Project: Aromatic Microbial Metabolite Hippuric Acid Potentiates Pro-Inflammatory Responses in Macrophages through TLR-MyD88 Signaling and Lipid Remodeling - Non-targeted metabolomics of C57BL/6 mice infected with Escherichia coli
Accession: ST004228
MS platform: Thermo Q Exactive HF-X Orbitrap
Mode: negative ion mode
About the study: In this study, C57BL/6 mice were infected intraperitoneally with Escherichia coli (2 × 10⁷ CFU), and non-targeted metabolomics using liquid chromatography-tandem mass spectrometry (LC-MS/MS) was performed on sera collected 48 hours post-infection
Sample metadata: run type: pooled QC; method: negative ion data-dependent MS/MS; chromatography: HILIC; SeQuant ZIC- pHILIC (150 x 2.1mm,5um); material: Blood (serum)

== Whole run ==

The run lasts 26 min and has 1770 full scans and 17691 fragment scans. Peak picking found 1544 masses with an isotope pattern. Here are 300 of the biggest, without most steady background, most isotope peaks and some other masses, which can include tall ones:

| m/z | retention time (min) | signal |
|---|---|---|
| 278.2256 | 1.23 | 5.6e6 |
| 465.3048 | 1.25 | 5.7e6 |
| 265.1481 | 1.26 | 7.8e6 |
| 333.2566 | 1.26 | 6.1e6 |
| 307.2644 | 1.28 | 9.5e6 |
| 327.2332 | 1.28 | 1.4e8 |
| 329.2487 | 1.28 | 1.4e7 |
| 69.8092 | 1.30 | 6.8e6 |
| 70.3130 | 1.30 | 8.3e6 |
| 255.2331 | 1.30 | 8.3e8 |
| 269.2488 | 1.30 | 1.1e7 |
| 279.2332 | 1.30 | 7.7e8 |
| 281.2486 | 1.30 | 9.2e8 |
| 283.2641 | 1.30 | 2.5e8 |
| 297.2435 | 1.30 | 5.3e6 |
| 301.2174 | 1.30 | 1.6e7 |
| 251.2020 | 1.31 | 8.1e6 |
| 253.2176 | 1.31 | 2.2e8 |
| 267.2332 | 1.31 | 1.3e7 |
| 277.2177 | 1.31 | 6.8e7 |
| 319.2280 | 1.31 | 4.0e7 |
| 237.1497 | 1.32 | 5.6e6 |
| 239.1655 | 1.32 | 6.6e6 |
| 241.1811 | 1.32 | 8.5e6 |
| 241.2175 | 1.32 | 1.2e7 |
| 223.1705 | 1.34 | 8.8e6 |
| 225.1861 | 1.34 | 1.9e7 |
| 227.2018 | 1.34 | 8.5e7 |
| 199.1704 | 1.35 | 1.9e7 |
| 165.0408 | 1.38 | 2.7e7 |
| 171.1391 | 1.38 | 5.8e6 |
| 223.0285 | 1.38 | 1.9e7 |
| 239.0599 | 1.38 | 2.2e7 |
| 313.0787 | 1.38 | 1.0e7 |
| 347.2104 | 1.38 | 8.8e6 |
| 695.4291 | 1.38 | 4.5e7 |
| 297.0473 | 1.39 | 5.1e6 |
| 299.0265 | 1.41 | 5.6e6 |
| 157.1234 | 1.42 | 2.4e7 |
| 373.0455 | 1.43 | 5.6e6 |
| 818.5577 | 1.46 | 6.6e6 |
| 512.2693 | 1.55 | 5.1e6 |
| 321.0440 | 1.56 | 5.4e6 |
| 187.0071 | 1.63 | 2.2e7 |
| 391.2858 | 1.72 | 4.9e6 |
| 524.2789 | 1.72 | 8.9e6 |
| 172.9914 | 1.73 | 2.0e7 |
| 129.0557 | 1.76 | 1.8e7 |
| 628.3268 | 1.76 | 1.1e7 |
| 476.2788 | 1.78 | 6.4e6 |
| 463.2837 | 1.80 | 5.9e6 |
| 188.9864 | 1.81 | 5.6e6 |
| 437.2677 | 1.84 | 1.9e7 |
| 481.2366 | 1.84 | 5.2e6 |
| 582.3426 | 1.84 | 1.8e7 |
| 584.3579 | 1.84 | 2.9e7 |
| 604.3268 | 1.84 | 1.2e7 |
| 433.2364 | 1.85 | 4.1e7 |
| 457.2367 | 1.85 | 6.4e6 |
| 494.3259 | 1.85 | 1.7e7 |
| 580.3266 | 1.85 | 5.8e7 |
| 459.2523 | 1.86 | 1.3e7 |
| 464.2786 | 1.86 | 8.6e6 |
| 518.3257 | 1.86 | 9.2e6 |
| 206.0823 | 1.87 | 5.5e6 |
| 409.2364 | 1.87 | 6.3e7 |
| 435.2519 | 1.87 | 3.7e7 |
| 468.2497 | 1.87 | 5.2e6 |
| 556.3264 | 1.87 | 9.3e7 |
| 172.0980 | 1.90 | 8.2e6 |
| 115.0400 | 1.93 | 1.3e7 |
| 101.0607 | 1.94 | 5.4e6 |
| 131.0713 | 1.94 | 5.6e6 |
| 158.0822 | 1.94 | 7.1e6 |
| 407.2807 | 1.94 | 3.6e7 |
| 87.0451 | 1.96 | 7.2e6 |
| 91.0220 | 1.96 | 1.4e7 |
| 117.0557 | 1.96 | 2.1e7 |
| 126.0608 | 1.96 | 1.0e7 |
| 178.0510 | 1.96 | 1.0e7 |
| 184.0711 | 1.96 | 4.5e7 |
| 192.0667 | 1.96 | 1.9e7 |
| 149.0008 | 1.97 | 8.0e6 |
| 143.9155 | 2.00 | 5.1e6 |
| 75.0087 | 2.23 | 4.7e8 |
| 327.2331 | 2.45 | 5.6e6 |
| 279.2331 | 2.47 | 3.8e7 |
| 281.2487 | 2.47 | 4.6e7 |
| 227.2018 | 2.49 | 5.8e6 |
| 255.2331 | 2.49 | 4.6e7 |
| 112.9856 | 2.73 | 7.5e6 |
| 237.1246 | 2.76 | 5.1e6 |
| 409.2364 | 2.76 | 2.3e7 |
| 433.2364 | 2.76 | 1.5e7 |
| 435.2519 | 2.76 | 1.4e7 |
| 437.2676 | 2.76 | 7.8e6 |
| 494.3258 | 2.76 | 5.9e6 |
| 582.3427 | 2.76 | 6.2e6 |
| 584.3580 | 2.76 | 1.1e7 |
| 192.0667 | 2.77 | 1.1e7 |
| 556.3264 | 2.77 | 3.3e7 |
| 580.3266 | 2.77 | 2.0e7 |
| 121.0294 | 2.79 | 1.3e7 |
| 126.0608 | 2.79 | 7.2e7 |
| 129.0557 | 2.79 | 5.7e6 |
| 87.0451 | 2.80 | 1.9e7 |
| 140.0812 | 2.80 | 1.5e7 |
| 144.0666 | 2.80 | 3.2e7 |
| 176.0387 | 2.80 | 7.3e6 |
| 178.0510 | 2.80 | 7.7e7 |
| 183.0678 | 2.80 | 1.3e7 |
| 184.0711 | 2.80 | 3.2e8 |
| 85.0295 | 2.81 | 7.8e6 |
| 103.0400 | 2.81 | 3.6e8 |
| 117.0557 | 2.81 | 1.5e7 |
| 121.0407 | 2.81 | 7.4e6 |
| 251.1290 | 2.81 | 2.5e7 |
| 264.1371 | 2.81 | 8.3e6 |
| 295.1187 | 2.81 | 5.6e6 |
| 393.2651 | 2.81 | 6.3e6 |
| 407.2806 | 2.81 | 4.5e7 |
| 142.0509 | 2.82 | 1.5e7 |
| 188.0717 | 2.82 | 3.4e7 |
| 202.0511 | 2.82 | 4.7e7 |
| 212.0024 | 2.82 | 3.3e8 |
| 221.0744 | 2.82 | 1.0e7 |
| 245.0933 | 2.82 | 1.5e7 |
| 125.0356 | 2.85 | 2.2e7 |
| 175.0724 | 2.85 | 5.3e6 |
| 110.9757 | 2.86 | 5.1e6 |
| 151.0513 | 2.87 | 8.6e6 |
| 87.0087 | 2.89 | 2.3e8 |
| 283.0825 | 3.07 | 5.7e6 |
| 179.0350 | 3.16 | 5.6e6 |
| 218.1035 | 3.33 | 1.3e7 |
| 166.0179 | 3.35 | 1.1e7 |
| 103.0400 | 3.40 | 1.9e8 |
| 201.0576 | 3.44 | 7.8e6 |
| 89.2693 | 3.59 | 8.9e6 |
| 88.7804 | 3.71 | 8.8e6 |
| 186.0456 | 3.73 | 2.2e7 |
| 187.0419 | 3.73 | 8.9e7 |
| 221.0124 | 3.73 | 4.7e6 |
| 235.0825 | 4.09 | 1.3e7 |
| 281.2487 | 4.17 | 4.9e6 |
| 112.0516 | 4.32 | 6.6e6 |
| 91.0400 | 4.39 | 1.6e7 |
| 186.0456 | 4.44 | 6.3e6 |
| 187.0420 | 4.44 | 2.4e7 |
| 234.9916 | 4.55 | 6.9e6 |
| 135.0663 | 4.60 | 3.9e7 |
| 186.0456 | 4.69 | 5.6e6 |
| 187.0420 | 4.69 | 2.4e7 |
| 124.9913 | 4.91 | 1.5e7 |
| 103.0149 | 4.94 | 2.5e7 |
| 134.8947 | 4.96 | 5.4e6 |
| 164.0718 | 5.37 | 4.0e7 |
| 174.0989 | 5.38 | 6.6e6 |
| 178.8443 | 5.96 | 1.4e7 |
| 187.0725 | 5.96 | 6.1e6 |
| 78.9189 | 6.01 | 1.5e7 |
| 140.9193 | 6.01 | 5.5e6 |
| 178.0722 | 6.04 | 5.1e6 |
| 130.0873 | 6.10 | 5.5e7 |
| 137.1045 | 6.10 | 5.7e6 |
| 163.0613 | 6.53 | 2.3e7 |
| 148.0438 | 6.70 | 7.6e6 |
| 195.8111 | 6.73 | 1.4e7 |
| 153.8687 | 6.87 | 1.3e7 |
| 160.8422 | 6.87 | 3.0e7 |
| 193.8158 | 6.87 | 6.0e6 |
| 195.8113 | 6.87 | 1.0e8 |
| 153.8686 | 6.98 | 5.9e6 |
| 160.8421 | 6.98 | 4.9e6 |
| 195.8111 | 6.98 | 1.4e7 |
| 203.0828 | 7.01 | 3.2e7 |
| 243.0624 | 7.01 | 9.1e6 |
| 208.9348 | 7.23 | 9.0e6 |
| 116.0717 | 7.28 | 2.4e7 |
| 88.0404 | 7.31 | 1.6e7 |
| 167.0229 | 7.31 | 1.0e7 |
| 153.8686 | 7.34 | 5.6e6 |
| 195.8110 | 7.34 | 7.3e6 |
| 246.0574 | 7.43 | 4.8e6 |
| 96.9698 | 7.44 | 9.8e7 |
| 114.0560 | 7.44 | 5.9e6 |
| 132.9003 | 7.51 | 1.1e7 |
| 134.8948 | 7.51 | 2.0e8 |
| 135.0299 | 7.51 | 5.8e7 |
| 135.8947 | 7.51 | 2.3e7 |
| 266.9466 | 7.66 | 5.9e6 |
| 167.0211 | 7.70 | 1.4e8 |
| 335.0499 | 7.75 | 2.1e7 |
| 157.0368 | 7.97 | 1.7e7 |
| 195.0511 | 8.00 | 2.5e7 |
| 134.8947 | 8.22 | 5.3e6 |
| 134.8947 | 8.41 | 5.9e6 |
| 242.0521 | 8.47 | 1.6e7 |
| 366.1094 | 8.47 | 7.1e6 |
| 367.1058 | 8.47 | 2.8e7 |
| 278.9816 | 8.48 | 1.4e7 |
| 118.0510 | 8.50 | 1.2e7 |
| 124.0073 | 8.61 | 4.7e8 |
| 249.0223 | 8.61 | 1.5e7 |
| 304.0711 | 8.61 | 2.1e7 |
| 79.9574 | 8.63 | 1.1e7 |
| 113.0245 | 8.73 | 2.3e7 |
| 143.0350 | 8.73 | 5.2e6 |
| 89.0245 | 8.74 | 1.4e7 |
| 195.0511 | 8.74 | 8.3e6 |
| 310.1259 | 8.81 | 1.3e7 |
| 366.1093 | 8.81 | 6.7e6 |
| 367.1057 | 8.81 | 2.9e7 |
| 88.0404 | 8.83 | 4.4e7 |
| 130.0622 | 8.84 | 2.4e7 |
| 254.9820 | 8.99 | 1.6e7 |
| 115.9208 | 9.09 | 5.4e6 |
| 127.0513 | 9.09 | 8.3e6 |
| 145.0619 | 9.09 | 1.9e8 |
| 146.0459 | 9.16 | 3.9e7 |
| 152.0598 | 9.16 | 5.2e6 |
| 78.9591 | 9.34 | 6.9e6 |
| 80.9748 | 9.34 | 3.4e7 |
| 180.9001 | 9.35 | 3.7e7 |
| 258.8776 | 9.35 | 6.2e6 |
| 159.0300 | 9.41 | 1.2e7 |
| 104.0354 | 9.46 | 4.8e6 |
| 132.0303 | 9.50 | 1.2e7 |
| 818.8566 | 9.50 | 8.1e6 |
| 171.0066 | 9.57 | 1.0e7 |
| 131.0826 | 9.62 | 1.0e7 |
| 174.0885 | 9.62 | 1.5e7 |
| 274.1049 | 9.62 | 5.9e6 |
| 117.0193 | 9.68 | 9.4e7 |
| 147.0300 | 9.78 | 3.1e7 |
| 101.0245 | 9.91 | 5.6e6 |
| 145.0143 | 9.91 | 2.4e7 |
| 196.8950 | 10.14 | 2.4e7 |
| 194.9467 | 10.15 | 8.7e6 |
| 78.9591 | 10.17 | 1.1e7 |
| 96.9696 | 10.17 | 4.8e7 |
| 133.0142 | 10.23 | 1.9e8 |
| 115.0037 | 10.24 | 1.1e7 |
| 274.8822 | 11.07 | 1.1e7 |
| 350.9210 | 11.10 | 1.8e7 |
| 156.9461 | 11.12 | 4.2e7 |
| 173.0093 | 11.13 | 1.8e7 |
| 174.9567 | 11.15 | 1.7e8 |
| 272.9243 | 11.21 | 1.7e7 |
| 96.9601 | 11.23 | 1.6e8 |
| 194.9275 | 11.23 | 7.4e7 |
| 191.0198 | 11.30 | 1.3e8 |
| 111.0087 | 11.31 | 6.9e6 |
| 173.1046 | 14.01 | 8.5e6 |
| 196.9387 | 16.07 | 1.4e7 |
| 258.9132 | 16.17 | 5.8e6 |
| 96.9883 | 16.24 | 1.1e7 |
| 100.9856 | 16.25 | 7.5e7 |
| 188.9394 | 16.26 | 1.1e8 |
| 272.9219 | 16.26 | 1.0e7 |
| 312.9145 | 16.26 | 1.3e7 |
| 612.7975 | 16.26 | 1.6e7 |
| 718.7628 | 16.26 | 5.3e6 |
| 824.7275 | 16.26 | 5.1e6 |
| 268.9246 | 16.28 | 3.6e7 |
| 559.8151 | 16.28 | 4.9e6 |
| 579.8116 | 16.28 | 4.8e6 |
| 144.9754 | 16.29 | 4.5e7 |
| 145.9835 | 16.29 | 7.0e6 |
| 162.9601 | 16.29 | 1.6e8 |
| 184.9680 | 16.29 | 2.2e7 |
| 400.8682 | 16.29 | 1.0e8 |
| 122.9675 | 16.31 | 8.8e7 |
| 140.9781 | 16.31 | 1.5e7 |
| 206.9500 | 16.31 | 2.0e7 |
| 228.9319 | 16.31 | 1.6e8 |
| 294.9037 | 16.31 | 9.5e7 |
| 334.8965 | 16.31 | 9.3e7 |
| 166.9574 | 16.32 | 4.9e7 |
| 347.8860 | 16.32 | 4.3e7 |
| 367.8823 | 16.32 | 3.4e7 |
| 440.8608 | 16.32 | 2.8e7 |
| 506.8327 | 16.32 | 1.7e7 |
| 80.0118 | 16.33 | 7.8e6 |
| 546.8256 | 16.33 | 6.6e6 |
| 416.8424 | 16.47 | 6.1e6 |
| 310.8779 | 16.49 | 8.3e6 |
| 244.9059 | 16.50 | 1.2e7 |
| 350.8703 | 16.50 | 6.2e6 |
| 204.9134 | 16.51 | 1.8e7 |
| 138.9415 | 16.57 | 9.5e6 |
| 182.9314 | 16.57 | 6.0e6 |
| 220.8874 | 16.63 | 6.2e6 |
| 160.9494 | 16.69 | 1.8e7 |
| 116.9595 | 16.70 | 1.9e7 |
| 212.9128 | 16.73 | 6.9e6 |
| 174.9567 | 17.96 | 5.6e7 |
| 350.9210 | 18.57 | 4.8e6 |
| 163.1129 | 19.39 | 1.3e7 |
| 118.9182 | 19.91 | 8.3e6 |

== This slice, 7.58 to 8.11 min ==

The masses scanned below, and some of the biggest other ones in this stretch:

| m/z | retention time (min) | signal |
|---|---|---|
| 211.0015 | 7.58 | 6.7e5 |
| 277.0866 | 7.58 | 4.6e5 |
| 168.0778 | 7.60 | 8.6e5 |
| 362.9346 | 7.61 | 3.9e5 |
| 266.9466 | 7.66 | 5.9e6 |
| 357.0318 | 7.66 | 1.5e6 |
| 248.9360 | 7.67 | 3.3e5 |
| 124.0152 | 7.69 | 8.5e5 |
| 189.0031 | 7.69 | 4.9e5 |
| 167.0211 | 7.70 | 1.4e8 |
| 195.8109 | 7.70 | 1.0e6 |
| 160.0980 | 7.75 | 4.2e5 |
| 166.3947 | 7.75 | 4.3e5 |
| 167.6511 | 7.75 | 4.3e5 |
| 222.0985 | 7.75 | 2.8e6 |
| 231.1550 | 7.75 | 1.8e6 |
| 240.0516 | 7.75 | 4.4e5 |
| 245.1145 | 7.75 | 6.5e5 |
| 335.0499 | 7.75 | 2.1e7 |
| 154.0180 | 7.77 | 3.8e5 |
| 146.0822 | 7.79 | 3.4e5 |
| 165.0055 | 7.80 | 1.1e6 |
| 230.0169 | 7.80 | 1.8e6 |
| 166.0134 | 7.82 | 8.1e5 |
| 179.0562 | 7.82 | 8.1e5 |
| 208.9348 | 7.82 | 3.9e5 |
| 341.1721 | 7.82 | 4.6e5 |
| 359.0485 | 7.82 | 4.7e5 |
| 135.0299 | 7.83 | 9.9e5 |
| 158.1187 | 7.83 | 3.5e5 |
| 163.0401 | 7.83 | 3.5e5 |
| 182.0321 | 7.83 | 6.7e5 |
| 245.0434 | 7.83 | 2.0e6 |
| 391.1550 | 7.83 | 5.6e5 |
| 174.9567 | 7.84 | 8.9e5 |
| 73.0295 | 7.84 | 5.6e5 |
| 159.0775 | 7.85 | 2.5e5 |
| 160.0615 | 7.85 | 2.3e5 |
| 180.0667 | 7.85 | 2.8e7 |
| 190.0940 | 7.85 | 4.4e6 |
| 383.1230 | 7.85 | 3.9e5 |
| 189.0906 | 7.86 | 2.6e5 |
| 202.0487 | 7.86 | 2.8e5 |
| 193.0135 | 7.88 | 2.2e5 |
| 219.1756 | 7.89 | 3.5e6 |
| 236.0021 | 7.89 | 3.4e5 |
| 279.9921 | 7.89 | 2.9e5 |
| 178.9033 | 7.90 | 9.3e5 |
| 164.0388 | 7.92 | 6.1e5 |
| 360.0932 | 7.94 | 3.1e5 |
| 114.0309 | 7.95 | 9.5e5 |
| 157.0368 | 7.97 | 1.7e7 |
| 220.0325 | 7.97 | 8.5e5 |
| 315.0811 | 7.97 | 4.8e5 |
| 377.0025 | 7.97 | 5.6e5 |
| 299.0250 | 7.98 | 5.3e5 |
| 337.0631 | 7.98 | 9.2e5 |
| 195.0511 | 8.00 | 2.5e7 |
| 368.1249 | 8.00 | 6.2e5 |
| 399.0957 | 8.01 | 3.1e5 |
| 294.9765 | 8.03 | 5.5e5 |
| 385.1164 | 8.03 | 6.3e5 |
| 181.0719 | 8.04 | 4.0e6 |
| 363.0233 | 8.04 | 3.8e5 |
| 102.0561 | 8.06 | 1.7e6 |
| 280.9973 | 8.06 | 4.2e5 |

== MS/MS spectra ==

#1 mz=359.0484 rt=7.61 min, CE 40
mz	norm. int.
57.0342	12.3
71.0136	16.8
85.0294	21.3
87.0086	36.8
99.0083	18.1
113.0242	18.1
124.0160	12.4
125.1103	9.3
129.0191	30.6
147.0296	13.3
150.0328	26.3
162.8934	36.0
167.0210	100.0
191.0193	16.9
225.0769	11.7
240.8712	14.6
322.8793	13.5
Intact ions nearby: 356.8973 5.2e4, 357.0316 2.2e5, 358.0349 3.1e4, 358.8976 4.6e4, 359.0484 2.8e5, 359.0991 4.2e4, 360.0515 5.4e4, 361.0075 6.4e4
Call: No formula scored well. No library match.

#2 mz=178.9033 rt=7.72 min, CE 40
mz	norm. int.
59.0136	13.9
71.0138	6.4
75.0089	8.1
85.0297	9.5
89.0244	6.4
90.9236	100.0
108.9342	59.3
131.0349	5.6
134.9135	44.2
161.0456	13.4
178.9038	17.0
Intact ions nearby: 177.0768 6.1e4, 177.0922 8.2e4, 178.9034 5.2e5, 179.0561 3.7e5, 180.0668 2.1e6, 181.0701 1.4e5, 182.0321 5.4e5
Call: Reads as inorganic or metal-containing ion.

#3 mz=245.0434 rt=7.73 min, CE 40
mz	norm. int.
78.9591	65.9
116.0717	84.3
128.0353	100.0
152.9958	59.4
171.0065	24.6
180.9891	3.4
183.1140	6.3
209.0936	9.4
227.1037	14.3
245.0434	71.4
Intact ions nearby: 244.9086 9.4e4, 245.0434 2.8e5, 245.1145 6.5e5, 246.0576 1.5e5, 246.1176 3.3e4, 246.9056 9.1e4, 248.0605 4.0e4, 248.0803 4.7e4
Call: Assigned product ions: 171.0065 C3H8O6P-, 152.9958 C3H6O5P-, 78.9591 O3P-. The ion is C6H14O8P-. The spectrum may be mixed.

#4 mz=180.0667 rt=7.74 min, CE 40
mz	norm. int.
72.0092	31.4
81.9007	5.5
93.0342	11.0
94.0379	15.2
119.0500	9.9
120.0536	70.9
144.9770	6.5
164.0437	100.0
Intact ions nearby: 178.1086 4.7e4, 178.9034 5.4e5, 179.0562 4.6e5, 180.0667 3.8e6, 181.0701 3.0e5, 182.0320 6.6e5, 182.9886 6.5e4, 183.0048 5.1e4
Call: Assigned product ions: 119.0500 C8H7O-, 93.0342 C6H5O-, 72.0092 C2H2NO2-. The ion is C9H10NO3-. Some main peaks are unassigned, so the spectrum may be mixed.

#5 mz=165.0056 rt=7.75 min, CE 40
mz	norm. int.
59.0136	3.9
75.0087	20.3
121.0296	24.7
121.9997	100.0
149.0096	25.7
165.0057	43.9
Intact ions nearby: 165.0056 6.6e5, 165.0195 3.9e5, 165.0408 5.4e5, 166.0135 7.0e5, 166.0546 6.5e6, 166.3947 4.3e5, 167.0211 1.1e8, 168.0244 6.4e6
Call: Neutral losses: HNCO to 121.9997. C5HN4O3-; most likely C5H2N4O3 as [M-H]-. No structure assigned. The spectrum may be mixed.
Chance of each structure for C5H2N4O3 [M-H]-:
- 2,6-dihydroxy-7,9-dihydro-8H-purin-8-one, O=C1N=c2nc(O)nc(O)c2=N1 0.36
- O=C1N=C(O)C2=[N+]([O-])C=NC2=N1 (in silico) 0.03
- none of these 0.61

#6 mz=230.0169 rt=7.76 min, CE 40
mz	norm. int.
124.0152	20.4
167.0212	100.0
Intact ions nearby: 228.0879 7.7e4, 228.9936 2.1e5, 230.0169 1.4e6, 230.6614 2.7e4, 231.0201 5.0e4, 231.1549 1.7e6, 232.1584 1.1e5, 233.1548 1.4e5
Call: Ion formula probably C5H4N5O6-.

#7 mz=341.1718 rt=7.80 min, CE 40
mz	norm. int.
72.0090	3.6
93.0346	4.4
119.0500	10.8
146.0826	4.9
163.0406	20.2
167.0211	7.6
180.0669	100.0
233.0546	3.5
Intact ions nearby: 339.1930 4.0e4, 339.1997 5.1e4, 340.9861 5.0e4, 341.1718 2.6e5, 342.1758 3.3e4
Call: Formula candidates: C16H25N2O6-, score 0.81. If right, neutral C16H26N2O6, [M-H]-. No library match.

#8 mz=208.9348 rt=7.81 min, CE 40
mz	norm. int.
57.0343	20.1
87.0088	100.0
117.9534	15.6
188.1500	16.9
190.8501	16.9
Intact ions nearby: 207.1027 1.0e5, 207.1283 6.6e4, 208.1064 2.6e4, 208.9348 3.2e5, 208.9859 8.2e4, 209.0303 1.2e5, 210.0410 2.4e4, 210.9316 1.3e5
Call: No formula scored well. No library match.

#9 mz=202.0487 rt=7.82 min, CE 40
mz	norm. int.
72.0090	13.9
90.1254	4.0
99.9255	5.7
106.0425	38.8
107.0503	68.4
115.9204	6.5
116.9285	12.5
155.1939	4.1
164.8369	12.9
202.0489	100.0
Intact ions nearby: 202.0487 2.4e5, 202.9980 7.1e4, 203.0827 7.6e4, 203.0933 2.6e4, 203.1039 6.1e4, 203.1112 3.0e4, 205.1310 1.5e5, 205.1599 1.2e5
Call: Comes out with scan 4, and the two masses fit one molecule, C9H11NO3, as [M-H]- there and [M+Na-2H]- here. [M+Na-2H]- of C9H11NO3, probably Tyrosine, NC(Cc1ccc(O)cc1)C(=O)O. This ion alone may not settle the call.

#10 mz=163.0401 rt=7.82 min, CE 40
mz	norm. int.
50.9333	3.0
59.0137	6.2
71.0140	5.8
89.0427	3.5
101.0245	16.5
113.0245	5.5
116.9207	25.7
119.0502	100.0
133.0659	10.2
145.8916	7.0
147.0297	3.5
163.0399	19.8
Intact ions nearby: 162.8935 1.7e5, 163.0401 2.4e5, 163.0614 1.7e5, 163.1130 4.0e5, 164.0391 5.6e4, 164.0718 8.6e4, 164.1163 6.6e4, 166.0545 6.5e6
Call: Fragments: 119.0502 C8H7O-, 113.0245 C5H5O3-, 71.0140 C3H3O2-, 59.0137 C2H3O2-. C9H7O3-; most likely C9H8O3 as [M-H]-. No structure assigned.

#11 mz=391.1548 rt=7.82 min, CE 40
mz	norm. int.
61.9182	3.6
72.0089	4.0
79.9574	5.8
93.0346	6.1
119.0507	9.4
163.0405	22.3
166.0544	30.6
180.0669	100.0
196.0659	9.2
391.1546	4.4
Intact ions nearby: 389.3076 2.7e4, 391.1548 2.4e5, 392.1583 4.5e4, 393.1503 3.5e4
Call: Formula candidates: C16H27N2O7S-, score 0.68. If right, neutral C16H28N2O7S, [M-H]-. If C16H27N2O7S-: assigned ions: 180.0669 C9H10NO3-, 166.0544 C5H12NO3S-. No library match.

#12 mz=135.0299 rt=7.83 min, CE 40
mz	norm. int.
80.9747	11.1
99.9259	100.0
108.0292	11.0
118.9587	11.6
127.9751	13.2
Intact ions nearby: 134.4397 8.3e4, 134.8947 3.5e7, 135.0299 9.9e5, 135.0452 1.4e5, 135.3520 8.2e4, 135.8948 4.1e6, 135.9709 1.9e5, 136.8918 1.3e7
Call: Ion formula probably C4H7O5-. The spectrum may be mixed.

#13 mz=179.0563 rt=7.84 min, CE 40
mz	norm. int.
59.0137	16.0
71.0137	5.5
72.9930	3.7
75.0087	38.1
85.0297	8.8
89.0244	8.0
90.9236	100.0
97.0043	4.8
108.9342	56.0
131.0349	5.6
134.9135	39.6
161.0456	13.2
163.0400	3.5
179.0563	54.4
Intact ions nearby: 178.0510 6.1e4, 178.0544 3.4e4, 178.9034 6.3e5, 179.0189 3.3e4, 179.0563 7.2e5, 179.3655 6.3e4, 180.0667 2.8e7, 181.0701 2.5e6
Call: No formula scored well. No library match. The spectrum may be mixed.

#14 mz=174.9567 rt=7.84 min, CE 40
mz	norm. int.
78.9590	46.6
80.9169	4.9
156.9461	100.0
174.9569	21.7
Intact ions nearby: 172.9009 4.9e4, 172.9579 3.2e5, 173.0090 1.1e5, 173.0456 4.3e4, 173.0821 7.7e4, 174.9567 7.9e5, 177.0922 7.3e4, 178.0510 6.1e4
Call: Neutral losses: H2O to 156.9461. Assigned ions: 156.9461 CH3O5P2-, 78.9590 O3P-. [M-H]- of CH6O6P2, probably Medronic acid, O=P(O)(O)CP(=O)(O)O. Likely class: Organic phosphonic acids and derivatives.
Chance of each structure for CH6O6P2 [M-H]-:
- Medronic acid, O=P(O)(O)CP(=O)(O)O 0.79
- [hydroxy(hydroxymethyl)phosphoryl]phosphonic acid, O=P(O)(O)P(=O)(O)CO 0.05
- none of these 0.16

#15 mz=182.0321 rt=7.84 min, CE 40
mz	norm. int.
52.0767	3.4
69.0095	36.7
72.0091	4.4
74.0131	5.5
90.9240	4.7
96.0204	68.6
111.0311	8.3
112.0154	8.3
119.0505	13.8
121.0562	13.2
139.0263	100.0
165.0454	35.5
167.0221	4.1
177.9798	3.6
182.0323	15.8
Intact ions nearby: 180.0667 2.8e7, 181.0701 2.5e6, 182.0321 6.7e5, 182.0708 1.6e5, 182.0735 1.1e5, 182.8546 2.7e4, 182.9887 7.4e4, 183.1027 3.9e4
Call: Assigned ions: 139.0263 C4H3N4O2-, 96.0204 C3H2N3O-, 69.0095 C2HN2O-. C5H4N5O3-; most likely C5H5N5O3 as [M-H]-. No structure assigned.
Chance of each structure for C5H5N5O3 [M-H]-:
- Spiroiminodihydantoin, NC1=NC2(NC(=O)NC2=O)C(=O)N1 0.21
- 5-amino-3,7-dihydropurine-2,6,8-trione, NC12NC(=O)N=C1NC(=O)NC2=O 0.09
- 2-amino-4-hydroxy-1,9-dihydropurine-6,8-dione, NC1=NC2(O)NC(=O)N=C2C(=O)N1 0.06
- none of these 0.64

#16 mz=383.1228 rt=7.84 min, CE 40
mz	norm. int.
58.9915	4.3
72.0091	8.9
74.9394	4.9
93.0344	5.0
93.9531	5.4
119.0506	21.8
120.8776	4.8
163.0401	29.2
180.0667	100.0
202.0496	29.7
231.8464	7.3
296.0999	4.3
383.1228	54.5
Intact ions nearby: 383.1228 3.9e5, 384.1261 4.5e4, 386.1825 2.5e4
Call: Appears at about the same time as scan 9, and the two masses fit one molecule, C9H11NO3, as [M+Na-2H]- there and [2M+Na-2H]- here. Assigned ions: 180.0667 C9H10NO3-, 163.0401 C9H7O3-, 119.0506 C8H7O-. [2M+Na-2H]- of Tyrosine (C9H11NO3); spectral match. C(c1ccc(O)cc1)C(N)C(=O)O. Belongs to Organic acids and derivatives / Carboxylic acids and derivatives.

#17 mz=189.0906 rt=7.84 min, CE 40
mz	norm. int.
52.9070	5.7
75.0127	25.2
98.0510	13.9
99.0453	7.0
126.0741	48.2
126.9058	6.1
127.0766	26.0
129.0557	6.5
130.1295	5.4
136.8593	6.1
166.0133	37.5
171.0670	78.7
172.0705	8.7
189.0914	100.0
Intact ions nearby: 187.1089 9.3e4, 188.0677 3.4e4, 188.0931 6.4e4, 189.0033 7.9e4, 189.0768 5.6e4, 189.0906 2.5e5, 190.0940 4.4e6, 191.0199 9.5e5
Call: No formula scored well. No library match.

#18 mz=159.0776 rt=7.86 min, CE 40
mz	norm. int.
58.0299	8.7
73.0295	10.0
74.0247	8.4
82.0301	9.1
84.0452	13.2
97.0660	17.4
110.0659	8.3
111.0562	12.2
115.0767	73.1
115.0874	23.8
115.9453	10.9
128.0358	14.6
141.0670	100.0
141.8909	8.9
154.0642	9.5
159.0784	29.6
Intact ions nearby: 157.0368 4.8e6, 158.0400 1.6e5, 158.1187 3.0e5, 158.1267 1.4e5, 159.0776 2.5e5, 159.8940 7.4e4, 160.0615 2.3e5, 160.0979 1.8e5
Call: Peaks explained: 141.0670 C6H9N2O2-, 128.0358 C5H6NO3-, 115.0874 C5H11N2O-. C6H11N2O3-; most likely C6H12N2O3 as [M-H]-. No structure assigned. Likely class: Carboxylic acids and derivatives.
Chance of each structure for C6H12N2O3 [M-H]-:
- N5-methylglutamine, CNC(=O)CCC(N)C(=O)O 0.35
- none of these 0.65

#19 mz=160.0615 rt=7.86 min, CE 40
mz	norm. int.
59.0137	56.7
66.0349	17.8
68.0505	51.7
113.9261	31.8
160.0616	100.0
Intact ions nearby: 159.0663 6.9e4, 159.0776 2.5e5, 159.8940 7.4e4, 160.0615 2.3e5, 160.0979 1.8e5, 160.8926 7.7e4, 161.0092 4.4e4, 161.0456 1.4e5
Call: Assigned ions: 68.0505 C4H6N-, 66.0349 C4H4N-, 59.0137 C2H3O2-. The ion is C6H10NO4-.

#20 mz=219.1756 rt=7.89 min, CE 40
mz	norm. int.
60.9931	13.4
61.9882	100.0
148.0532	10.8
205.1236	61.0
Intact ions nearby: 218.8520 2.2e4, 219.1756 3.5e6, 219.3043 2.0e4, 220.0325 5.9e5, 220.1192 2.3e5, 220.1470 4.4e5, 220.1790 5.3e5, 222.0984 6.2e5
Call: Ion formula probably C15H23O-. A better scan would help confirm this. Some main peaks are unassigned, so the spectrum may be mixed.

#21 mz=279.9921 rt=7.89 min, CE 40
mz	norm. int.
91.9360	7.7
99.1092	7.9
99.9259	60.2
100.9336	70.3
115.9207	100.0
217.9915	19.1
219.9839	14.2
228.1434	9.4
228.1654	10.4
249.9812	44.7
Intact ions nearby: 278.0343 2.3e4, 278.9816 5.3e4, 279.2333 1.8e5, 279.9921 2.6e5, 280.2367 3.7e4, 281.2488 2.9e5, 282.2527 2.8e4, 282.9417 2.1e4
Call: Reads as inorganic or metal-containing ion.

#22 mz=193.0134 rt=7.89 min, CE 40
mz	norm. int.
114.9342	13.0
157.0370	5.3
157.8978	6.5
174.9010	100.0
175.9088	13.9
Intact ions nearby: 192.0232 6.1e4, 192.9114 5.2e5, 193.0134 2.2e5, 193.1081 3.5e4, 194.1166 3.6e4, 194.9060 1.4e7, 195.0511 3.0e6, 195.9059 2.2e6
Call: Ion formula probably C4H6ClN4O3-. The spectrum may be mixed.

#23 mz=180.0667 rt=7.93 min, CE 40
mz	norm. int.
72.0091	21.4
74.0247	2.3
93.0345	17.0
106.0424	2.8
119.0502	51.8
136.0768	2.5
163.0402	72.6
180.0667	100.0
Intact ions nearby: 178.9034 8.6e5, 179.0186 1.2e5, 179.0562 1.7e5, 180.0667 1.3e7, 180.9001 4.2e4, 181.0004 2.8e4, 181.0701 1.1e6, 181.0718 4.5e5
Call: Appears at about the same time as scan 9, and together they fit one molecule, C9H11NO3, as [M+Na-2H]- there and [M-H]- here. Fragments: 163.0402 C9H7O3-, 136.0768 C8H10NO-, 119.0502 C8H7O-, 93.0345 C6H5O-, 74.0247 C2H4NO2-, 72.0091 C2H2NO2-. Putatively Tyrosine (C9H11NO3, [M-H]-): NC(Cc1ccc(O)cc1)C(=O)O The spectrum does not separate it from 3-Hydroxyphenylalanine (NC(Cc1cccc(O)c1)C(=O)O). Class: Carboxylic acids and derivatives.

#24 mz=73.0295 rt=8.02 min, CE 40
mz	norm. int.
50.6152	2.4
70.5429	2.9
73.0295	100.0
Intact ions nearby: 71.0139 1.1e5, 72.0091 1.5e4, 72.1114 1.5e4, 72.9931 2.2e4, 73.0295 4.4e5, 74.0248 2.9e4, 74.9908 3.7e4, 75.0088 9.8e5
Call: The ion is C3H5O2-. May be an in-source fragment.

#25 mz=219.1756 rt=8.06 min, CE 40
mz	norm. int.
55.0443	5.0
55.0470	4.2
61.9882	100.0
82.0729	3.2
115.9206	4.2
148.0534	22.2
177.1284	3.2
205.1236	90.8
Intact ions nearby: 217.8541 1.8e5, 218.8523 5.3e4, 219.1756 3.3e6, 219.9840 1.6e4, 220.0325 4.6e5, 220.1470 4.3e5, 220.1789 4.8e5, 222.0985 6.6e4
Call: Ion formula probably C15H23O-. A better scan would help confirm this. Some main peaks are unassigned, so the spectrum may be mixed.

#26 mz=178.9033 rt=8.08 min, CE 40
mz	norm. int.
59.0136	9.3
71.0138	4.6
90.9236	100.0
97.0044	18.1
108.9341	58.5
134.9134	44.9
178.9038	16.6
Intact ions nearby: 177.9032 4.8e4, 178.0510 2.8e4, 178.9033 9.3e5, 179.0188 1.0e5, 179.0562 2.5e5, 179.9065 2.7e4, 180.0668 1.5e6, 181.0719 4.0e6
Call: Reads as inorganic or metal-containing ion.

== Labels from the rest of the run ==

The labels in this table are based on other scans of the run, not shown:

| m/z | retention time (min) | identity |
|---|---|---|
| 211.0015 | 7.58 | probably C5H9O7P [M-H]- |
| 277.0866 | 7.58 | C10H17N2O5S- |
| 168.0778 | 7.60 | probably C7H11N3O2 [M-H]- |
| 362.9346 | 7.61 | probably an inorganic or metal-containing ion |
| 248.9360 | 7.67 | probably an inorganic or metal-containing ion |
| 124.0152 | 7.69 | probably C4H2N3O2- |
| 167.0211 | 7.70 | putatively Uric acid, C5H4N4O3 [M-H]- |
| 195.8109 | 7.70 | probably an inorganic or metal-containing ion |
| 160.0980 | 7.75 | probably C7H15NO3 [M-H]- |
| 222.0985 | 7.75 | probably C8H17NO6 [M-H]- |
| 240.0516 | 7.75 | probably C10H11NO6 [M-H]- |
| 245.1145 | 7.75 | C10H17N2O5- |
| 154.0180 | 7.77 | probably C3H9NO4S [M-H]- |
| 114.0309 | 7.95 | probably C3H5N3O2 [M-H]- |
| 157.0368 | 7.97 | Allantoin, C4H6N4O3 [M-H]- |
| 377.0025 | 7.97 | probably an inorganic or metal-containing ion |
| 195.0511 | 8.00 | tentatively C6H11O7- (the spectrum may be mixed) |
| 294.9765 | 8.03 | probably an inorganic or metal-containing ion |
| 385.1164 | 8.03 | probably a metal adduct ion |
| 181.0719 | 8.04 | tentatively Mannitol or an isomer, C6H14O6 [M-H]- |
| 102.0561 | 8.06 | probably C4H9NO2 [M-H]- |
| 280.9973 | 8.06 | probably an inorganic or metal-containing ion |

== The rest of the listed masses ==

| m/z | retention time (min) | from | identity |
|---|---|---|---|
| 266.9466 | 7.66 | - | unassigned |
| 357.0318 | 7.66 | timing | probably [2M+Na-2H]- of the molecule that gives 167.0211 (putatively Uric acid) |
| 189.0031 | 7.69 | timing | probably [M+Na-2H]- of the molecule that gives 167.0211 (putatively Uric acid) |
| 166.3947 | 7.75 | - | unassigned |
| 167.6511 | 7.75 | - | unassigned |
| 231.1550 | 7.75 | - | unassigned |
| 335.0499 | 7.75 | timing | probably [2M-H]- of the molecule that gives 167.0211 (putatively Uric acid) |
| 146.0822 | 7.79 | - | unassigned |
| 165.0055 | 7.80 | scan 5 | probably C5H2N4O3 [M-H]- (the spectrum may be mixed) |
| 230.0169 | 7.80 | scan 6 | tentatively C5H4N5O6- |
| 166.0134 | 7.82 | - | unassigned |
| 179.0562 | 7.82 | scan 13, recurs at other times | unassigned (perhaps background, or a peak's tail) |
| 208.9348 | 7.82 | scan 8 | unassigned |
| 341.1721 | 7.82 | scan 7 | unassigned |
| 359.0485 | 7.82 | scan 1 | unassigned |
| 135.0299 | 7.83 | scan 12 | tentatively C4H7O5- (the spectrum may be mixed) |
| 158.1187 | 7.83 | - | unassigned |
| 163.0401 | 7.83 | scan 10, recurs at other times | probably C9H8O3 [M-H]- (perhaps background, or a peak's tail) |
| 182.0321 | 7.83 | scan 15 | probably C5H5N5O3 [M-H]- |
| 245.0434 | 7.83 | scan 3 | probably C6H14O8P- (the spectrum may be mixed) |
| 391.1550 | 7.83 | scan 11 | unassigned |
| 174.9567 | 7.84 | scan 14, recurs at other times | likely Medronic acid, CH6O6P2 [M-H]- (perhaps background, or a peak's tail) |
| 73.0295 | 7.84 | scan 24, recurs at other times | probably C3H5O2- (perhaps background, or a peak's tail) |
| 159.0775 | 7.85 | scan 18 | probably C6H12N2O3 [M-H]- |
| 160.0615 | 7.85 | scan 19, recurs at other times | C6H10NO4- (perhaps background, or a peak's tail) |
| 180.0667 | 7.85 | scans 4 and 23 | putatively Tyrosine or an isomer, C9H11NO3 [M-H]- |
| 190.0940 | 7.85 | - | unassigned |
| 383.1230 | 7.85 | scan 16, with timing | probably [2M+Na-2H]- of the molecule that gives 180.0667 (putatively Tyrosine or an isomer) |
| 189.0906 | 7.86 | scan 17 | unassigned |
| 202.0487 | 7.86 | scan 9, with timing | probably [M+Na-2H]- of the molecule that gives 180.0667 (putatively Tyrosine or an isomer) |
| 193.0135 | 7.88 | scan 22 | tentatively C4H6ClN4O3- (the spectrum may be mixed) |
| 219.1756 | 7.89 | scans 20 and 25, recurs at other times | tentatively C15H23O- (the spectrum may be mixed) (perhaps background, or a peak's tail) |
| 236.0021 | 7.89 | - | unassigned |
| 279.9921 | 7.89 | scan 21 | probably an inorganic or metal-containing ion |
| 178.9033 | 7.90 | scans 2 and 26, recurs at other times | probably an inorganic or metal-containing ion (perhaps background, or a peak's tail) |
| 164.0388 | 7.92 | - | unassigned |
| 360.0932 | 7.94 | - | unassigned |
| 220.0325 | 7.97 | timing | probably [M+NO3]- of the molecule that gives 157.0368 (Allantoin) |
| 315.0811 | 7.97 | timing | probably [2M-H]- of the molecule that gives 157.0368 (Allantoin) |
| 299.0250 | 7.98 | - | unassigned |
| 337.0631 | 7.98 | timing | probably [2M+Na-2H]- of the molecule that gives 157.0368 (Allantoin) |
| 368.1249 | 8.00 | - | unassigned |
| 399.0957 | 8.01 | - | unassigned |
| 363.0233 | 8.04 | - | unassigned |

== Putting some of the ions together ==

- At 7.70 min, 4 masses probably come from one molecule, putatively Uric acid (C5H4N4O3): 167.0211 [M-H]-, 189.0031 [M+Na-2H]-, 335.0499 [2M-H]- and 357.0318 [2M+Na-2H]-.
- At 7.85 min, 3 masses probably come from one molecule, putatively Tyrosine or an isomer (C9H11NO3): 180.0667 [M-H]-, 202.0487 [M+Na-2H]- and 383.1230 [2M+Na-2H]-.
- At 7.97 min, 4 masses probably come from one molecule, Allantoin (C4H6N4O3): 157.0368 [M-H]-, 220.0325 [M+NO3]-, 315.0811 [2M-H]- and 337.0631 [2M+Na-2H]-.